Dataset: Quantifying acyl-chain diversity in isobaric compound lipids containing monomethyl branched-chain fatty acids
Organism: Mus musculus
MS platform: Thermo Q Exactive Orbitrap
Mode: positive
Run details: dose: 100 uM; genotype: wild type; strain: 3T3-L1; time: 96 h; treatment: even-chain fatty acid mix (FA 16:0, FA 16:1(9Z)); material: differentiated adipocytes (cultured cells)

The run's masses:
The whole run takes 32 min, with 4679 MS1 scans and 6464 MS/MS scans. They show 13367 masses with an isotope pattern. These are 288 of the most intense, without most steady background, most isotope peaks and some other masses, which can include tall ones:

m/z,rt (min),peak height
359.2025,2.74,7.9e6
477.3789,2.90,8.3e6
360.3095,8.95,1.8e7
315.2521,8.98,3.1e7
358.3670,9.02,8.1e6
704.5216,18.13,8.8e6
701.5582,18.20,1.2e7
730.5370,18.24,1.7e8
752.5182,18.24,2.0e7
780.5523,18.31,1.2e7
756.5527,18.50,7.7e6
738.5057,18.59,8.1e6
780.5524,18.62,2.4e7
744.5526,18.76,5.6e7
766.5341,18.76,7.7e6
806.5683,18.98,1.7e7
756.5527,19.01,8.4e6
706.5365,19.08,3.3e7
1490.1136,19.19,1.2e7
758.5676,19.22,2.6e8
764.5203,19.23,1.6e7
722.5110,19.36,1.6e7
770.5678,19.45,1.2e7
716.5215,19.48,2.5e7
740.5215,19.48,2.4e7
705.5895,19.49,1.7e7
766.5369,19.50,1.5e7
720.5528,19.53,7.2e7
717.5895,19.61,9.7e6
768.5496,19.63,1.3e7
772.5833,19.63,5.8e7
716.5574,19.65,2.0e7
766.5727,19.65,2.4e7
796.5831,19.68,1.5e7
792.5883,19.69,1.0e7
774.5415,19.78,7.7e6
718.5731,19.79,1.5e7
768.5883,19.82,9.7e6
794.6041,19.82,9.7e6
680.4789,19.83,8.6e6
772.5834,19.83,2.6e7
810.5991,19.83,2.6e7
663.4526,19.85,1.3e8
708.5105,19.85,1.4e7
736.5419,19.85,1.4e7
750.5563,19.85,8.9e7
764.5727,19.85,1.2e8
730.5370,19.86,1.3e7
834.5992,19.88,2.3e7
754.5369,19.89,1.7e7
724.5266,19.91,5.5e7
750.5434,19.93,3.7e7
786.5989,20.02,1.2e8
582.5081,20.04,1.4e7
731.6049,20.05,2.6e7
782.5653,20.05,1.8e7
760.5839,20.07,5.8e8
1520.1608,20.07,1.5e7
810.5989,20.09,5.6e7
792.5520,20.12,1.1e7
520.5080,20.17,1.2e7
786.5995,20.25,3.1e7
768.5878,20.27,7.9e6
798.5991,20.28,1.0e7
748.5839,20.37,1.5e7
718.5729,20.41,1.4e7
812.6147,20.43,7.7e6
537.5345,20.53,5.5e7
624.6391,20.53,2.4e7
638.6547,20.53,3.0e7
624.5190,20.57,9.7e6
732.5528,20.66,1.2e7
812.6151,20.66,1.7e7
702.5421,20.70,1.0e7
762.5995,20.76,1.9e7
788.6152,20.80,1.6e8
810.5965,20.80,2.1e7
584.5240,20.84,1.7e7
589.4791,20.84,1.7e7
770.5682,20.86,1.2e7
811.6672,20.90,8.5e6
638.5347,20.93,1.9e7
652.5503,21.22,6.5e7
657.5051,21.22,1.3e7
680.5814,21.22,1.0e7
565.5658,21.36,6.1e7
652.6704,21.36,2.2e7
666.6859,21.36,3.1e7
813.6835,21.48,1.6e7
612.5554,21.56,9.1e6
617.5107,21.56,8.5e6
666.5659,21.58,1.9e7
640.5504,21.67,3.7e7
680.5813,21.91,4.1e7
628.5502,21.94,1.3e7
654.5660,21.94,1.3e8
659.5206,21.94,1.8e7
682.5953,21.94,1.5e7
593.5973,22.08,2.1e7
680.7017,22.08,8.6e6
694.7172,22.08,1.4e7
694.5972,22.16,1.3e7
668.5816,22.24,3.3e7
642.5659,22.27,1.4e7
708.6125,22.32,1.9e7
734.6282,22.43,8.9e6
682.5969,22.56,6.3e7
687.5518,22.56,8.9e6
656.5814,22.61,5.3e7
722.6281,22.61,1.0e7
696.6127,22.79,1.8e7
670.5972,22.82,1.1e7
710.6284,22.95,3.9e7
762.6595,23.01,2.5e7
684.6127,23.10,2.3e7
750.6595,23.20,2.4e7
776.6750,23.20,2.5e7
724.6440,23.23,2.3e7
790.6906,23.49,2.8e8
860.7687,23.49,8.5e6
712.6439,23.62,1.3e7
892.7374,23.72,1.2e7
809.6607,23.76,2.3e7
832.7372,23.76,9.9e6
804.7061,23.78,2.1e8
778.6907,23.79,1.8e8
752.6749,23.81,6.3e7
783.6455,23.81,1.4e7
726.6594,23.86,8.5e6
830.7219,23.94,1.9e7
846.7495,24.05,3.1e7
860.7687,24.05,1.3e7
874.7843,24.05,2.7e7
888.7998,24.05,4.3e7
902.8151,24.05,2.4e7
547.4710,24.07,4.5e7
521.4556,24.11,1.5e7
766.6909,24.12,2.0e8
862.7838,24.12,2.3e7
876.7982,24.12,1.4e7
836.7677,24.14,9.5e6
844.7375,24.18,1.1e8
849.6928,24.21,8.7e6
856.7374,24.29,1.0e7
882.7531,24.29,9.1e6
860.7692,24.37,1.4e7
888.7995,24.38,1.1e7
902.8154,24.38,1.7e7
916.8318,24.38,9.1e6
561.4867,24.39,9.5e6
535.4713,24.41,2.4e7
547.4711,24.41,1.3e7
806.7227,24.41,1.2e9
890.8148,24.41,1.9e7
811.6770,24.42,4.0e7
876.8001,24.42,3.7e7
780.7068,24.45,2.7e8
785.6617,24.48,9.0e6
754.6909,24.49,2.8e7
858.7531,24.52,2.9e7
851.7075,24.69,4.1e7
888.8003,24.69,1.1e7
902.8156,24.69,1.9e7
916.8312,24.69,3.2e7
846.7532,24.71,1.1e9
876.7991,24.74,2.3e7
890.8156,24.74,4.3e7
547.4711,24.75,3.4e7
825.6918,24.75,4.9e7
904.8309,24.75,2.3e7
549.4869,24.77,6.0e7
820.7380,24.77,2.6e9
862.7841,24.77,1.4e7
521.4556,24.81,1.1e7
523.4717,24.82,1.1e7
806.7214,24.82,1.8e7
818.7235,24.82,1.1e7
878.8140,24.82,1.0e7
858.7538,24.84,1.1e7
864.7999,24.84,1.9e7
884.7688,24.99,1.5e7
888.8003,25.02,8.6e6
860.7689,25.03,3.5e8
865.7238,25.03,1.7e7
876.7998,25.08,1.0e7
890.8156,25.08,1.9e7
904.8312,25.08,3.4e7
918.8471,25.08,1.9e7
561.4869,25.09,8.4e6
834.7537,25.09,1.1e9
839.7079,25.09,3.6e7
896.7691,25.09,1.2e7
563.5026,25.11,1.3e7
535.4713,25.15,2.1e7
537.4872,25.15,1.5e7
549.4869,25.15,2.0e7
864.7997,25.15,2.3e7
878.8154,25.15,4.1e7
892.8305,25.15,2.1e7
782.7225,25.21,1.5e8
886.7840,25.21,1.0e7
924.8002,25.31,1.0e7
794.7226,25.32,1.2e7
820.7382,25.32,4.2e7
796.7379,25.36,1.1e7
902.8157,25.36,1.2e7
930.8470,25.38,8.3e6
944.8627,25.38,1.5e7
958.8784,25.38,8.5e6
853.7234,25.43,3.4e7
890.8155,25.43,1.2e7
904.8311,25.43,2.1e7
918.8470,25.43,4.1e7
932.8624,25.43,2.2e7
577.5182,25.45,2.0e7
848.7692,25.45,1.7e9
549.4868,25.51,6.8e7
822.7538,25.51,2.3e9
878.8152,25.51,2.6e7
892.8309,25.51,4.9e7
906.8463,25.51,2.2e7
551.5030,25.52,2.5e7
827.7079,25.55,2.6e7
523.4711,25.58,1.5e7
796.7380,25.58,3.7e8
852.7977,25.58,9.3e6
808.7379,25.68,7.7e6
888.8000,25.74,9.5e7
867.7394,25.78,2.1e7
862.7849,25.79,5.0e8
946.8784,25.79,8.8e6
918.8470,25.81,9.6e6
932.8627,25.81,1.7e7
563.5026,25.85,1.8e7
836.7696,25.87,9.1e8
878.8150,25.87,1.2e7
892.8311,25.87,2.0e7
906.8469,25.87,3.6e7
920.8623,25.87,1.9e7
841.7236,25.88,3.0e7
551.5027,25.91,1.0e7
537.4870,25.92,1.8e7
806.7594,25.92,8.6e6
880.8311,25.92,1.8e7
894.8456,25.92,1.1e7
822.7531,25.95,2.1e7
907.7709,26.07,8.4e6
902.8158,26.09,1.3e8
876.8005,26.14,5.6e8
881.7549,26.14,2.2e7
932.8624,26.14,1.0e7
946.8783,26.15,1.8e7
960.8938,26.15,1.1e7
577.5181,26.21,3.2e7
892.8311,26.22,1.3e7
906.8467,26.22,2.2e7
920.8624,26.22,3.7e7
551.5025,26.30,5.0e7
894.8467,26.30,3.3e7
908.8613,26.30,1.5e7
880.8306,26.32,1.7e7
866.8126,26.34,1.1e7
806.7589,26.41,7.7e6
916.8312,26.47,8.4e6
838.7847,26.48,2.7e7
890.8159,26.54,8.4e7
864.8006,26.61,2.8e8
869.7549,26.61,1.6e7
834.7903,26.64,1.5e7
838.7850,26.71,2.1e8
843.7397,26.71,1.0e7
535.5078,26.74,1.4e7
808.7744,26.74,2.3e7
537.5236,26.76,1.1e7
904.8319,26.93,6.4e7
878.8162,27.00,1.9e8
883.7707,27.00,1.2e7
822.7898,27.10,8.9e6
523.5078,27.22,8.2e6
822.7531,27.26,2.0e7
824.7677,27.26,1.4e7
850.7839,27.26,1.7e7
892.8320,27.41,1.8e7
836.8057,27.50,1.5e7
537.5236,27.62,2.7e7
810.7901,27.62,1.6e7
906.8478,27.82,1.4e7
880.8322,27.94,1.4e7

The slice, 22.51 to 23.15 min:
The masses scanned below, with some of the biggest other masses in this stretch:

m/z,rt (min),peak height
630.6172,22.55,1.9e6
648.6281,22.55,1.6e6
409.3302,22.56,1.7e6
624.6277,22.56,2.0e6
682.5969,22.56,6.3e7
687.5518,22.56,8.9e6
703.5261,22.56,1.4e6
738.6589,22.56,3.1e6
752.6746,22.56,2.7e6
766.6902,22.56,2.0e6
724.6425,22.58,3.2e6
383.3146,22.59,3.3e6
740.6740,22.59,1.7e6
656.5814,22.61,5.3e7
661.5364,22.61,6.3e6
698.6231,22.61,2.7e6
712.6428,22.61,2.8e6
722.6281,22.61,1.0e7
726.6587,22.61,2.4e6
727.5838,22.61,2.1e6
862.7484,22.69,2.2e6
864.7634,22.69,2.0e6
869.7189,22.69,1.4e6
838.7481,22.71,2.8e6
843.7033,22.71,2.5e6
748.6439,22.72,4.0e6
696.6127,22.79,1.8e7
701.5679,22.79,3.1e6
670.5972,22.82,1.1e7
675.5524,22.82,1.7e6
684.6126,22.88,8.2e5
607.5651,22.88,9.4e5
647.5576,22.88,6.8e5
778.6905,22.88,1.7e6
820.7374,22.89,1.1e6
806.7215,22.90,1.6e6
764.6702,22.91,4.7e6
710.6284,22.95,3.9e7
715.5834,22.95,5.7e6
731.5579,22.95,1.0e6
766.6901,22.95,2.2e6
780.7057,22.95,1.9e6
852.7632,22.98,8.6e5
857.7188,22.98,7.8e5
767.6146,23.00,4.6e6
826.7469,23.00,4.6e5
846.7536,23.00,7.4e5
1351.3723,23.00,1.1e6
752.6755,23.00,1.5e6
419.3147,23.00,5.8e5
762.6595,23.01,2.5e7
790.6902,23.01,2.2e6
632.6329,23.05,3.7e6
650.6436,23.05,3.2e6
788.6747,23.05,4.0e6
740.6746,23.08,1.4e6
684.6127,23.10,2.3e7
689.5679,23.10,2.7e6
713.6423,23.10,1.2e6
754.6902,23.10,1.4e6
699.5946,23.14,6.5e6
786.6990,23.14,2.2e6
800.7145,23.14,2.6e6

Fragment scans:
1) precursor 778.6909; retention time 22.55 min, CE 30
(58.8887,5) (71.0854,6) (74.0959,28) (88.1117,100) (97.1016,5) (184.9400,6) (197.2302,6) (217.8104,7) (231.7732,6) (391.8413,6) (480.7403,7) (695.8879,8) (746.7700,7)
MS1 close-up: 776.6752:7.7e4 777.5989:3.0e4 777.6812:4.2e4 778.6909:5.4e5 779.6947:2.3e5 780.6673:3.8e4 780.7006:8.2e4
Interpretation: Best ion formula, uncertain: C48H92NO6+. This scan alone may not settle the call.
Assigned peaks:
  m/z 71.0854 C5H11+
  m/z 74.0959 C4H12N+
  m/z 88.1117 C5H14N+
  m/z 97.1016 C7H13+

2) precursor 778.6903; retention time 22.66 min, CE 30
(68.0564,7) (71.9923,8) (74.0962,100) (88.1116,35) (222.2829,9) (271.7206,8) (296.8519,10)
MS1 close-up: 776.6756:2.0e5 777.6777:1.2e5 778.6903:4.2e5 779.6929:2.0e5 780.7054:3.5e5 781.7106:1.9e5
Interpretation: Best ion formula, uncertain: C48H92NO6+.

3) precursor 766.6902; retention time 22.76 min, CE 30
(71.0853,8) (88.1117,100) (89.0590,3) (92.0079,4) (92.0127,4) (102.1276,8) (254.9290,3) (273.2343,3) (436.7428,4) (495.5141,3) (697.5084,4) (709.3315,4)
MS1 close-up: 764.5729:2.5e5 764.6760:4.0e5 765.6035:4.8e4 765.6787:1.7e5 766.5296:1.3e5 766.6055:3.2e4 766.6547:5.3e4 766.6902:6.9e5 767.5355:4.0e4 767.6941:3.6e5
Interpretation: Best ion formula, uncertain: C47H92NO6+.
Assigned peaks:
  m/z 71.0853 C5H11+

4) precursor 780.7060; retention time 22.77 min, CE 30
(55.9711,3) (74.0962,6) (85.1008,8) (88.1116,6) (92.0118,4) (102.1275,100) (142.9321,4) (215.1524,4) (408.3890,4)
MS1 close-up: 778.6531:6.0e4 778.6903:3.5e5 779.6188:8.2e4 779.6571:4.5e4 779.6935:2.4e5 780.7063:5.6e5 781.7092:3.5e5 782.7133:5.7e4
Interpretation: Low-mass fragments fit 102.1275 C6H16N+, 88.1116 C5H14N+, 85.1008 C6H13+, 74.0962 C4H12N+.

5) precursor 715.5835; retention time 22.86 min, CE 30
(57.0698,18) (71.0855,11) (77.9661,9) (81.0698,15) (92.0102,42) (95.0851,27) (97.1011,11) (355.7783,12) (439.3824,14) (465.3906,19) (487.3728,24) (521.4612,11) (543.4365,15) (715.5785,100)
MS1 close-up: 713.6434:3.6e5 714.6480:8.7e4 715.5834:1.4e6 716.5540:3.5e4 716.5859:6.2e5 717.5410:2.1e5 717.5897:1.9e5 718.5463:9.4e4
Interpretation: Low-mass fragments fit 97.1011 C7H13+, 95.0851 C7H11+, 81.0698 C6H9+, 71.0855 C5H11+, 57.0698 C4H9+.

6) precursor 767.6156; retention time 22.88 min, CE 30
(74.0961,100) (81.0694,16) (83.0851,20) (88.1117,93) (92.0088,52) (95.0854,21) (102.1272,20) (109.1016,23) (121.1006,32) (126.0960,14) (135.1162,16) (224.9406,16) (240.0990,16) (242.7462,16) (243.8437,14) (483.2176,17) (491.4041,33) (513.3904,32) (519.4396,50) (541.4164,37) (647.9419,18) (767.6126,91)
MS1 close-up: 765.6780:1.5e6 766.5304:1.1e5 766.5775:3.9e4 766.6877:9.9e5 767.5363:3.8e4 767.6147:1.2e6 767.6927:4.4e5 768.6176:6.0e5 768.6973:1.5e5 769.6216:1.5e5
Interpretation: Best ion formula, uncertain: C47H84NaO6+.

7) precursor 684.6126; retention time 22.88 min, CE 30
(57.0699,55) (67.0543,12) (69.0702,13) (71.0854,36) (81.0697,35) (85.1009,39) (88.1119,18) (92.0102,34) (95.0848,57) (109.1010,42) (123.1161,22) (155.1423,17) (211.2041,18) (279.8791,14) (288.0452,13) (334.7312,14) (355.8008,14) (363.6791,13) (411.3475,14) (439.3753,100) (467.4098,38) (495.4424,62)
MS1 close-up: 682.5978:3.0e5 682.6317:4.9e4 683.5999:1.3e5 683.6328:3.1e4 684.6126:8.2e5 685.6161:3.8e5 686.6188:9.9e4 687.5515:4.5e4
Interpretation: Ion formula C41H82NO6+; adduct and structure open. Likely class: Glycerolipids.
Assigned peaks:
  m/z 57.0699 C4H9+
  m/z 67.0543 C5H7+
  m/z 69.0702 C5H9+
  m/z 71.0854 C5H11+
  m/z 81.0697 C6H9+
  m/z 85.1009 C6H13+
  m/z 95.0848 C7H11+
  m/z 109.1010 C8H13+
  m/z 123.1161 C9H15+
  m/z 155.1423 C10H19O+
  m/z 211.2041 C14H27O+
  m/z 467.4098 C29H55O4+

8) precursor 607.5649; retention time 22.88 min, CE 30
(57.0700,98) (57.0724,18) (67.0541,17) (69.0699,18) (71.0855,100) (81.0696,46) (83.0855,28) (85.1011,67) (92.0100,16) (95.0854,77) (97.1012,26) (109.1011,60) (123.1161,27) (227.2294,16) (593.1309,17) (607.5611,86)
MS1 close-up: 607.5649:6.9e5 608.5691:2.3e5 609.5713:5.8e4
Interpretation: C39H75O4+; most likely C39H76O5 as [M+H-H2O]+. No structure assigned.
Assigned peaks:
  m/z 57.0700 C4H9+
  m/z 67.0541 C5H7+
  m/z 69.0699 C5H9+
  m/z 71.0855 C5H11+
  m/z 81.0696 C6H9+
  m/z 83.0855 C6H11+
  m/z 85.1011 C6H13+
  m/z 95.0854 C7H11+
  m/z 97.1012 C7H13+
  m/z 109.1011 C8H13+
  m/z 123.1161 C9H15+
  m/z 607.5611 C39H75O4+ (precursor)

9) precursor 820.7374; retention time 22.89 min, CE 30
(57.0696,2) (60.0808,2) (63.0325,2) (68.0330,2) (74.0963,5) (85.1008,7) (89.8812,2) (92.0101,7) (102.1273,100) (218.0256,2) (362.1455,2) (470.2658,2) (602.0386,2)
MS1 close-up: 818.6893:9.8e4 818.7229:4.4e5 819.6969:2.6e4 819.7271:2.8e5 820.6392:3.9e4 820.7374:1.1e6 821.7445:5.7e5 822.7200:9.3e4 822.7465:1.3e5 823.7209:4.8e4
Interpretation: Best ion formula, uncertain: C51H98NO6+.
Assigned peaks:
  m/z 85.1008 C6H13+

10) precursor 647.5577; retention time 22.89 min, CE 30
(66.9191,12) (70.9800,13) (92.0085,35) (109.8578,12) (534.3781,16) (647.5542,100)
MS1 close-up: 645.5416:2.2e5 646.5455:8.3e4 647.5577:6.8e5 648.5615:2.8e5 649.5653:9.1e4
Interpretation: Ion formula C39H76NaO5+; adduct and structure open. Another ion of the same compound would help confirm this.

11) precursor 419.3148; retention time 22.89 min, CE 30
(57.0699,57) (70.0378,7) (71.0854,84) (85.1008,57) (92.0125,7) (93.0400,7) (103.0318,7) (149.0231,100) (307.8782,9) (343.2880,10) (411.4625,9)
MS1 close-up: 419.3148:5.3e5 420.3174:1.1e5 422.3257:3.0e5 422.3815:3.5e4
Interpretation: C26H43O4+; most likely C26H42O4 as [M+H]+. No structure assigned.
Assigned peaks:
  m/z 57.0699 C4H9+
  m/z 71.0854 C5H11+
  m/z 85.1008 C6H13+
  m/z 149.0231 C8H5O3+

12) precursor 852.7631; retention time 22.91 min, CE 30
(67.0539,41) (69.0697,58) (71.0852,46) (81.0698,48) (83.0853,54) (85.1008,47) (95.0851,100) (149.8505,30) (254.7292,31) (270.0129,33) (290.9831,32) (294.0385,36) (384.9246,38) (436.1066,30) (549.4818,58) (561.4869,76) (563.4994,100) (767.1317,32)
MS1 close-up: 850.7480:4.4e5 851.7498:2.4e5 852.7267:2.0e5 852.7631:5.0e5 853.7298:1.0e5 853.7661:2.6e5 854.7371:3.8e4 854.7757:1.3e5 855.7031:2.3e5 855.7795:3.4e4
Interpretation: Best ion formula, uncertain: C52H102NO7+. This scan alone may not settle the call.

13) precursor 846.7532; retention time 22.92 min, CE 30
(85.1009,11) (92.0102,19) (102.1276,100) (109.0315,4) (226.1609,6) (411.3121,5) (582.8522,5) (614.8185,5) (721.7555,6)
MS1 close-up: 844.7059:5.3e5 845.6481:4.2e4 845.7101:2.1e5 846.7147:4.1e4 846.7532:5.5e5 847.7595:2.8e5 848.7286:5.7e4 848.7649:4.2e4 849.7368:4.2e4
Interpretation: Best ion formula, uncertain: C53H100NO6+.
Assigned peaks:
  m/z 85.1009 C6H13+
  m/z 721.7555 C52H97+

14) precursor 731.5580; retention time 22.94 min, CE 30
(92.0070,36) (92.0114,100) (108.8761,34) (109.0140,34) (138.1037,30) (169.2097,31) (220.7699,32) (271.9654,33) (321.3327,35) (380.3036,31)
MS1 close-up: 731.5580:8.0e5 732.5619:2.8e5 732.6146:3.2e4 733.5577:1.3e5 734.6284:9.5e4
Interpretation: Ion formula C43H80KO6+; adduct and structure open. Another ion of the same compound would help confirm this. Much of the strong signal is not assigned to this ion.

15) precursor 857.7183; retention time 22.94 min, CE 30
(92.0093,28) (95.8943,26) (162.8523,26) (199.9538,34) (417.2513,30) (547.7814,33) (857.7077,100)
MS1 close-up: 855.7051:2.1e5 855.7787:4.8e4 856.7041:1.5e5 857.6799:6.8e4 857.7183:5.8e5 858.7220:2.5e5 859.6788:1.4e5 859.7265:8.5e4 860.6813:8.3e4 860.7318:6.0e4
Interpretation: Best ion formula, uncertain: C52H98NaO7+. Another ion of the same compound would help confirm this.

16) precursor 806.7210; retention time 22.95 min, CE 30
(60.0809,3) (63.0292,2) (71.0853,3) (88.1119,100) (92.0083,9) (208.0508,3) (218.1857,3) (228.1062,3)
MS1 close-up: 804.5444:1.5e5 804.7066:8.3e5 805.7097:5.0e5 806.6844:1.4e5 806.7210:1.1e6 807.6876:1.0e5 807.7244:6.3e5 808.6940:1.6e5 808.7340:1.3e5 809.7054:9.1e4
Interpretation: Ion formula C50H96NO6+; adduct and structure open. Likely class: Glycerolipids.

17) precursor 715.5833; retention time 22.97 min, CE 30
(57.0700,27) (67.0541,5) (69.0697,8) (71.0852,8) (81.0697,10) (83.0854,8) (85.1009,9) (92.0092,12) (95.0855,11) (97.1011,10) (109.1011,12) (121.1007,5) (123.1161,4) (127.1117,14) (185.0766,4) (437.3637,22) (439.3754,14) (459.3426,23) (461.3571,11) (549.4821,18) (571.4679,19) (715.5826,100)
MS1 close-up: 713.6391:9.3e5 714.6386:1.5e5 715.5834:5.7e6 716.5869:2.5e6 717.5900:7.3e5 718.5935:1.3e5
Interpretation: Comes out with scan 14, and the two masses fit one molecule, C43H80O6, as [M+K]+ there and [M+Na]+ here. The ion is then C43H80NaO6+.
Assigned peaks:
  m/z 57.0700 C4H9+
  m/z 67.0541 C5H7+
  m/z 69.0697 C5H9+
  m/z 71.0852 C5H11+
  m/z 81.0697 C6H9+
  m/z 83.0854 C6H11+
  m/z 85.1009 C6H13+
  m/z 95.0855 C7H11+
  m/z 97.1011 C7H13+
  m/z 109.1011 C8H13+
  m/z 121.1007 C9H13+
  m/z 123.1161 C9H15+
  m/z 127.1117 C8H15O+
  m/z 439.3754 C25H52NaO4+
  m/z 459.3426 C27H48NaO4+
  m/z 549.4821 C33H66NaO4+
  m/z 571.4679 C35H64NaO4+
  m/z 715.5826 C43H80NaO6+ (precursor)

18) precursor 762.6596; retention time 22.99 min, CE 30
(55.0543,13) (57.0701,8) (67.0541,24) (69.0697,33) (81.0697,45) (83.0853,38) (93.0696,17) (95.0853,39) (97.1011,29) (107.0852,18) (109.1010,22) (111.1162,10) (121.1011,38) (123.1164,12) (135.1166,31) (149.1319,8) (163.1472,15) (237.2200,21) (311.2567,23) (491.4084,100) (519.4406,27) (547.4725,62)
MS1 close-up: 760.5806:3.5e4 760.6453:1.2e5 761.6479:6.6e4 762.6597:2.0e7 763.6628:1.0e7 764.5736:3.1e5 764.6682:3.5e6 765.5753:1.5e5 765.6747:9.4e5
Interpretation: triacylglycerol; TG 44:3; C47H84O6; [M+NH4]+.
Assigned peaks:
  m/z 55.0543 C4H7+
  m/z 57.0701 C4H9+
  m/z 67.0541 C5H7+
  m/z 69.0697 C5H9+
  m/z 81.0697 C6H9+
  m/z 83.0853 C6H11+
  m/z 93.0696 C7H9+
  m/z 95.0853 C7H11+
  m/z 97.1011 C7H13+
  m/z 107.0852 C8H11+
  m/z 109.1010 C8H13+
  m/z 111.1162 C8H15+
  m/z 121.1011 C9H13+
  m/z 123.1164 C9H15+
  m/z 135.1166 C10H15+
  m/z 149.1319 C11H17+
  m/z 163.1472 C12H19+
  m/z 237.2200 C16H29O+
  m/z 311.2567 C19H35O3+
  m/z 491.4084 C31H55O4+
  m/z 519.4406 C33H59O4+
  m/z 547.4725 C35H63O4+

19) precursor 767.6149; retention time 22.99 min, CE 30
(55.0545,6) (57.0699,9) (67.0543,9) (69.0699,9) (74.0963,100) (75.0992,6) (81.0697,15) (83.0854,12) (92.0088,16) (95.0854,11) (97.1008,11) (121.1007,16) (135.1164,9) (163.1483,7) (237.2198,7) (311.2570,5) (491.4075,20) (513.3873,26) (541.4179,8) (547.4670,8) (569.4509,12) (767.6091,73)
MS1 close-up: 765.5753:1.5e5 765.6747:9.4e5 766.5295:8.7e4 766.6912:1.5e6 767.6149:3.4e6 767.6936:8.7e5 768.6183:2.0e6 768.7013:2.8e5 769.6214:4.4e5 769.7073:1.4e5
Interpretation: Comes out with scan 18, and the two masses fit one molecule, C47H84O6, as [M+NH4]+ there and [M+Na]+ here. Going by this scan only: Low-mass fragments fit 163.1483 C12H19+, 135.1164 C10H15+, 121.1007 C9H13+, 97.1008 C7H13+, 95.0854 C7H11+, 83.0854 C6H11+, 81.0697 C6H9+, 74.0963 C4H12N+, 69.0699 C5H9+, 67.0543 C5H7+, 57.0699 C4H9+, 55.0545 C4H7+.

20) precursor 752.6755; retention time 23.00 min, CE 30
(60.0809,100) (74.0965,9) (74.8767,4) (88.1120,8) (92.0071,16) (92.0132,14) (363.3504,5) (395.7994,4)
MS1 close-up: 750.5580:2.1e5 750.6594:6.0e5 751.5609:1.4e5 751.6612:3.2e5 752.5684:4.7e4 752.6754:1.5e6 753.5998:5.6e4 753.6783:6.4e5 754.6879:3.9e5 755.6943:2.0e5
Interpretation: Best ion formula, uncertain: C46H90NO6+.
Assigned peaks:
  m/z 60.0809 C3H10N+
  m/z 74.0965 C4H12N+
  m/z 88.1120 C5H14N+

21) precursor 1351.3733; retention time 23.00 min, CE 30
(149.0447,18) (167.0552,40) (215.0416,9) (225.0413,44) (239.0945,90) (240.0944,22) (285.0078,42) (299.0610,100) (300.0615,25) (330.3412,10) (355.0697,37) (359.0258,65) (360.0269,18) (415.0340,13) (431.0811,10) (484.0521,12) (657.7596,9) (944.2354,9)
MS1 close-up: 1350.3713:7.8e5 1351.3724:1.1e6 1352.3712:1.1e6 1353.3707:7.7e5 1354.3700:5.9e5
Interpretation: Reads as siloxane background ion.

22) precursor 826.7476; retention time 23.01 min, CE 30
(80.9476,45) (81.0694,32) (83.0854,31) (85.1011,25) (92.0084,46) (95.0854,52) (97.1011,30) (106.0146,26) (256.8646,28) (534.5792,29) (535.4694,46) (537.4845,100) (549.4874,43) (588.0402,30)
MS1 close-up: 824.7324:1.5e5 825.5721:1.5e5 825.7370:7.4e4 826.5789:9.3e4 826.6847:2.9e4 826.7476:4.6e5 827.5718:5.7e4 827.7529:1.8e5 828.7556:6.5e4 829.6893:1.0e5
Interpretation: Best ion formula, uncertain: C50H100NO7+. This scan alone may not settle the call.

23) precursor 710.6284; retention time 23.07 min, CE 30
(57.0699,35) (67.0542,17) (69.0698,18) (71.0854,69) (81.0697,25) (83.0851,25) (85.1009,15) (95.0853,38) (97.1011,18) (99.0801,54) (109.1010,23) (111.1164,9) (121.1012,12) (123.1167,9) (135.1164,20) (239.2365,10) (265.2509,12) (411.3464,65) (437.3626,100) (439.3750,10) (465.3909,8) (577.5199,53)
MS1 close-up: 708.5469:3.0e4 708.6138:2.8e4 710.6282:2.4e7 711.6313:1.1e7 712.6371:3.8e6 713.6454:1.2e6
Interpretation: Appears at about the same time as scan 14, and the two masses fit one molecule, C43H80O6, as [M+K]+ there and [M+NH4]+ here. The ion is then C43H84NO6+.
Assigned peaks:
  m/z 57.0699 C4H9+
  m/z 67.0542 C5H7+
  m/z 69.0698 C5H9+
  m/z 71.0854 C5H11+
  m/z 81.0697 C6H9+
  m/z 83.0851 C6H11+
  m/z 85.1009 C6H13+
  m/z 95.0853 C7H11+
  m/z 97.1011 C7H13+
  m/z 99.0801 C6H11O+
  m/z 109.1010 C8H13+
  m/z 111.1164 C8H15+
  m/z 121.1012 C9H13+
  m/z 123.1167 C9H15+
  m/z 135.1164 C10H15+
  m/z 239.2365 C16H31O+
  m/z 265.2509 C18H33O+
  m/z 411.3464 C25H47O4+
  m/z 437.3626 C27H49O4+
  m/z 577.5199 C40H67NO+•

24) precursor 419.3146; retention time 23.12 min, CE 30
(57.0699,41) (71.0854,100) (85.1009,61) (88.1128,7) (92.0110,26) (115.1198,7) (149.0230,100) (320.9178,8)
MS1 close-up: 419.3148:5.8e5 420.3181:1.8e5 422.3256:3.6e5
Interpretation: C26H43O4+; most likely C26H42O4 as [M+H]+. No structure assigned. Likely class: Benzene and substituted derivatives.
Assigned peaks:
  m/z 57.0699 C4H9+
  m/z 71.0854 C5H11+
  m/z 85.1009 C6H13+
  m/z 149.0230 C8H5O3+

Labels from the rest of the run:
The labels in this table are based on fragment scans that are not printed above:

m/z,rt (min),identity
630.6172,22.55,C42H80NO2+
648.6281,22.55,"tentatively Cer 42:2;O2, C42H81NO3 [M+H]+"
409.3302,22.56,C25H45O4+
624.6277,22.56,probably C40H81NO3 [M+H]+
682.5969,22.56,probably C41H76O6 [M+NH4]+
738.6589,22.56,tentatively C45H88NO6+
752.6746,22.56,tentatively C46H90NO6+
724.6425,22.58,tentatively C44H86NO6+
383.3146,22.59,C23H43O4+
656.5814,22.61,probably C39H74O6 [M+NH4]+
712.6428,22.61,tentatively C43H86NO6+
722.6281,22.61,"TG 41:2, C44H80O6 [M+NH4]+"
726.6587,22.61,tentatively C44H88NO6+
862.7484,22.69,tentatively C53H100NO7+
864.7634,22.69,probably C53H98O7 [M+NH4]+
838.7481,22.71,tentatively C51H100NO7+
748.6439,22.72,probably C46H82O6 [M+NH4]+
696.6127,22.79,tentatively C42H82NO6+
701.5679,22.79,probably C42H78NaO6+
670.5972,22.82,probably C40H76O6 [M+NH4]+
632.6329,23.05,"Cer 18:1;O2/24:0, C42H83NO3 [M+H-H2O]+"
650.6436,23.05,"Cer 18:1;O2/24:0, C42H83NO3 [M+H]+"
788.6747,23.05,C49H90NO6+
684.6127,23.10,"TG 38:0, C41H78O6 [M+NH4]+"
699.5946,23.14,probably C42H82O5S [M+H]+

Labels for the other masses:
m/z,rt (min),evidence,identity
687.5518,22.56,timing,probably [M+Na]+ of the molecule that gives 682.5969 (C41H76O6)
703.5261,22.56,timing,probably [M+K]+ of the molecule that gives 682.5969 (C41H76O6)
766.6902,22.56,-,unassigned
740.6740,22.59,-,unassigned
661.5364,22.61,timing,probably [M+Na]+ of the molecule that gives 656.5814 (C39H74O6)
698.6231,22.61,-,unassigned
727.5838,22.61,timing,probably [M+Na]+ of the molecule that gives 722.6281 (TG 41:2)
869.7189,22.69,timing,probably [M+Na]+ of the molecule that gives 864.7634 (C53H98O7)
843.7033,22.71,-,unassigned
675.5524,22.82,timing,probably [M+Na]+ of the molecule that gives 670.5972 (C40H76O6)
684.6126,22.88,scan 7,C41H82NO6+
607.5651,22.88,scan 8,probably C39H76O5 [M+H-H2O]+
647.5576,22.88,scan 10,probably C39H76NaO5+
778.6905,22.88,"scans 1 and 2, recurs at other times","tentatively C48H92NO6+ (perhaps background, or a peak's tail)"
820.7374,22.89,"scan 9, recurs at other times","tentatively C51H98NO6+ (perhaps background, or a peak's tail)"
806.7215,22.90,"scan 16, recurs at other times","C50H96NO6+ (perhaps background, or a peak's tail)"
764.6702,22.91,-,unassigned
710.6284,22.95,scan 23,"C43H84NO6+, which with 715.5834 and 731.5579 fits [M+NH4]+ of C43H80O6"
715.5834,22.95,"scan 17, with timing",probably [M+Na]+ of the molecule that gives 710.6284 (C43H80O6)
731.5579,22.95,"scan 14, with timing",probably [M+K]+ of the molecule that gives 710.6284 (C43H80O6)
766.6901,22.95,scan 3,tentatively C47H92NO6+
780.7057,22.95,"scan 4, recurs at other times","unassigned (perhaps background, or a peak's tail)"
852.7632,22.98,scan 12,tentatively C52H102NO7+
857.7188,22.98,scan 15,tentatively C52H98NaO7+
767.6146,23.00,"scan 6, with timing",probably [M+Na]+ of the molecule that gives 762.6595 (TG 44:3)
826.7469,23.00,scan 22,tentatively C50H100NO7+
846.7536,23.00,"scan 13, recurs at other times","tentatively C53H100NO6+ (perhaps background, or a peak's tail)"
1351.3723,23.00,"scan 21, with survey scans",probably an isotope peak of 1350.3712
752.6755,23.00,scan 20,tentatively C46H90NO6+
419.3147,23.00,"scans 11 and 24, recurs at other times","probably C26H42O4 [M+H]+ (perhaps background, or a peak's tail)"
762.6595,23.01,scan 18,"TG 44:3, C47H84O6 [M+NH4]+"
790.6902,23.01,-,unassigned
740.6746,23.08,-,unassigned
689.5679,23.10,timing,probably [M+Na]+ of the molecule that gives 684.6127 (TG 38:0)
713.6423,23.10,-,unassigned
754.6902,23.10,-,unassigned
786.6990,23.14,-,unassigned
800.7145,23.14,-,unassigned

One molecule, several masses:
- At 22.56 min, 3 masses probably come from one molecule, C41H76O6: 682.5969 [M+NH4]+, 687.5518 [M+Na]+ and 703.5261 [M+K]+.
- At 22.61 min, 2 masses probably come from one molecule, TG 41:2 (C44H80O6): 722.6281 [M+NH4]+ and 727.5838 [M+Na]+.
- At 22.61 min, 2 masses probably come from one molecule, C39H74O6: 656.5814 [M+NH4]+ and 661.5364 [M+Na]+.
- At 22.69 min, 2 masses probably come from one molecule, C53H98O7: 864.7634 [M+NH4]+ and 869.7189 [M+Na]+.
- At 22.82 min, 2 masses probably come from one molecule, C40H76O6: 670.5972 [M+NH4]+ and 675.5524 [M+Na]+.
- At 22.95 min, 3 masses probably come from one molecule, C43H80O6: 710.6284 [M+NH4]+, 715.5834 [M+Na]+ and 731.5579 [M+K]+.
- At 23.01 min, 2 masses probably come from one molecule, TG 44:3 (C47H84O6): 762.6595 [M+NH4]+ and 767.6146 [M+Na]+.
- At 23.10 min, 2 masses probably come from one molecule, TG 38:0 (C41H78O6): 684.6127 [M+NH4]+ and 689.5679 [M+Na]+.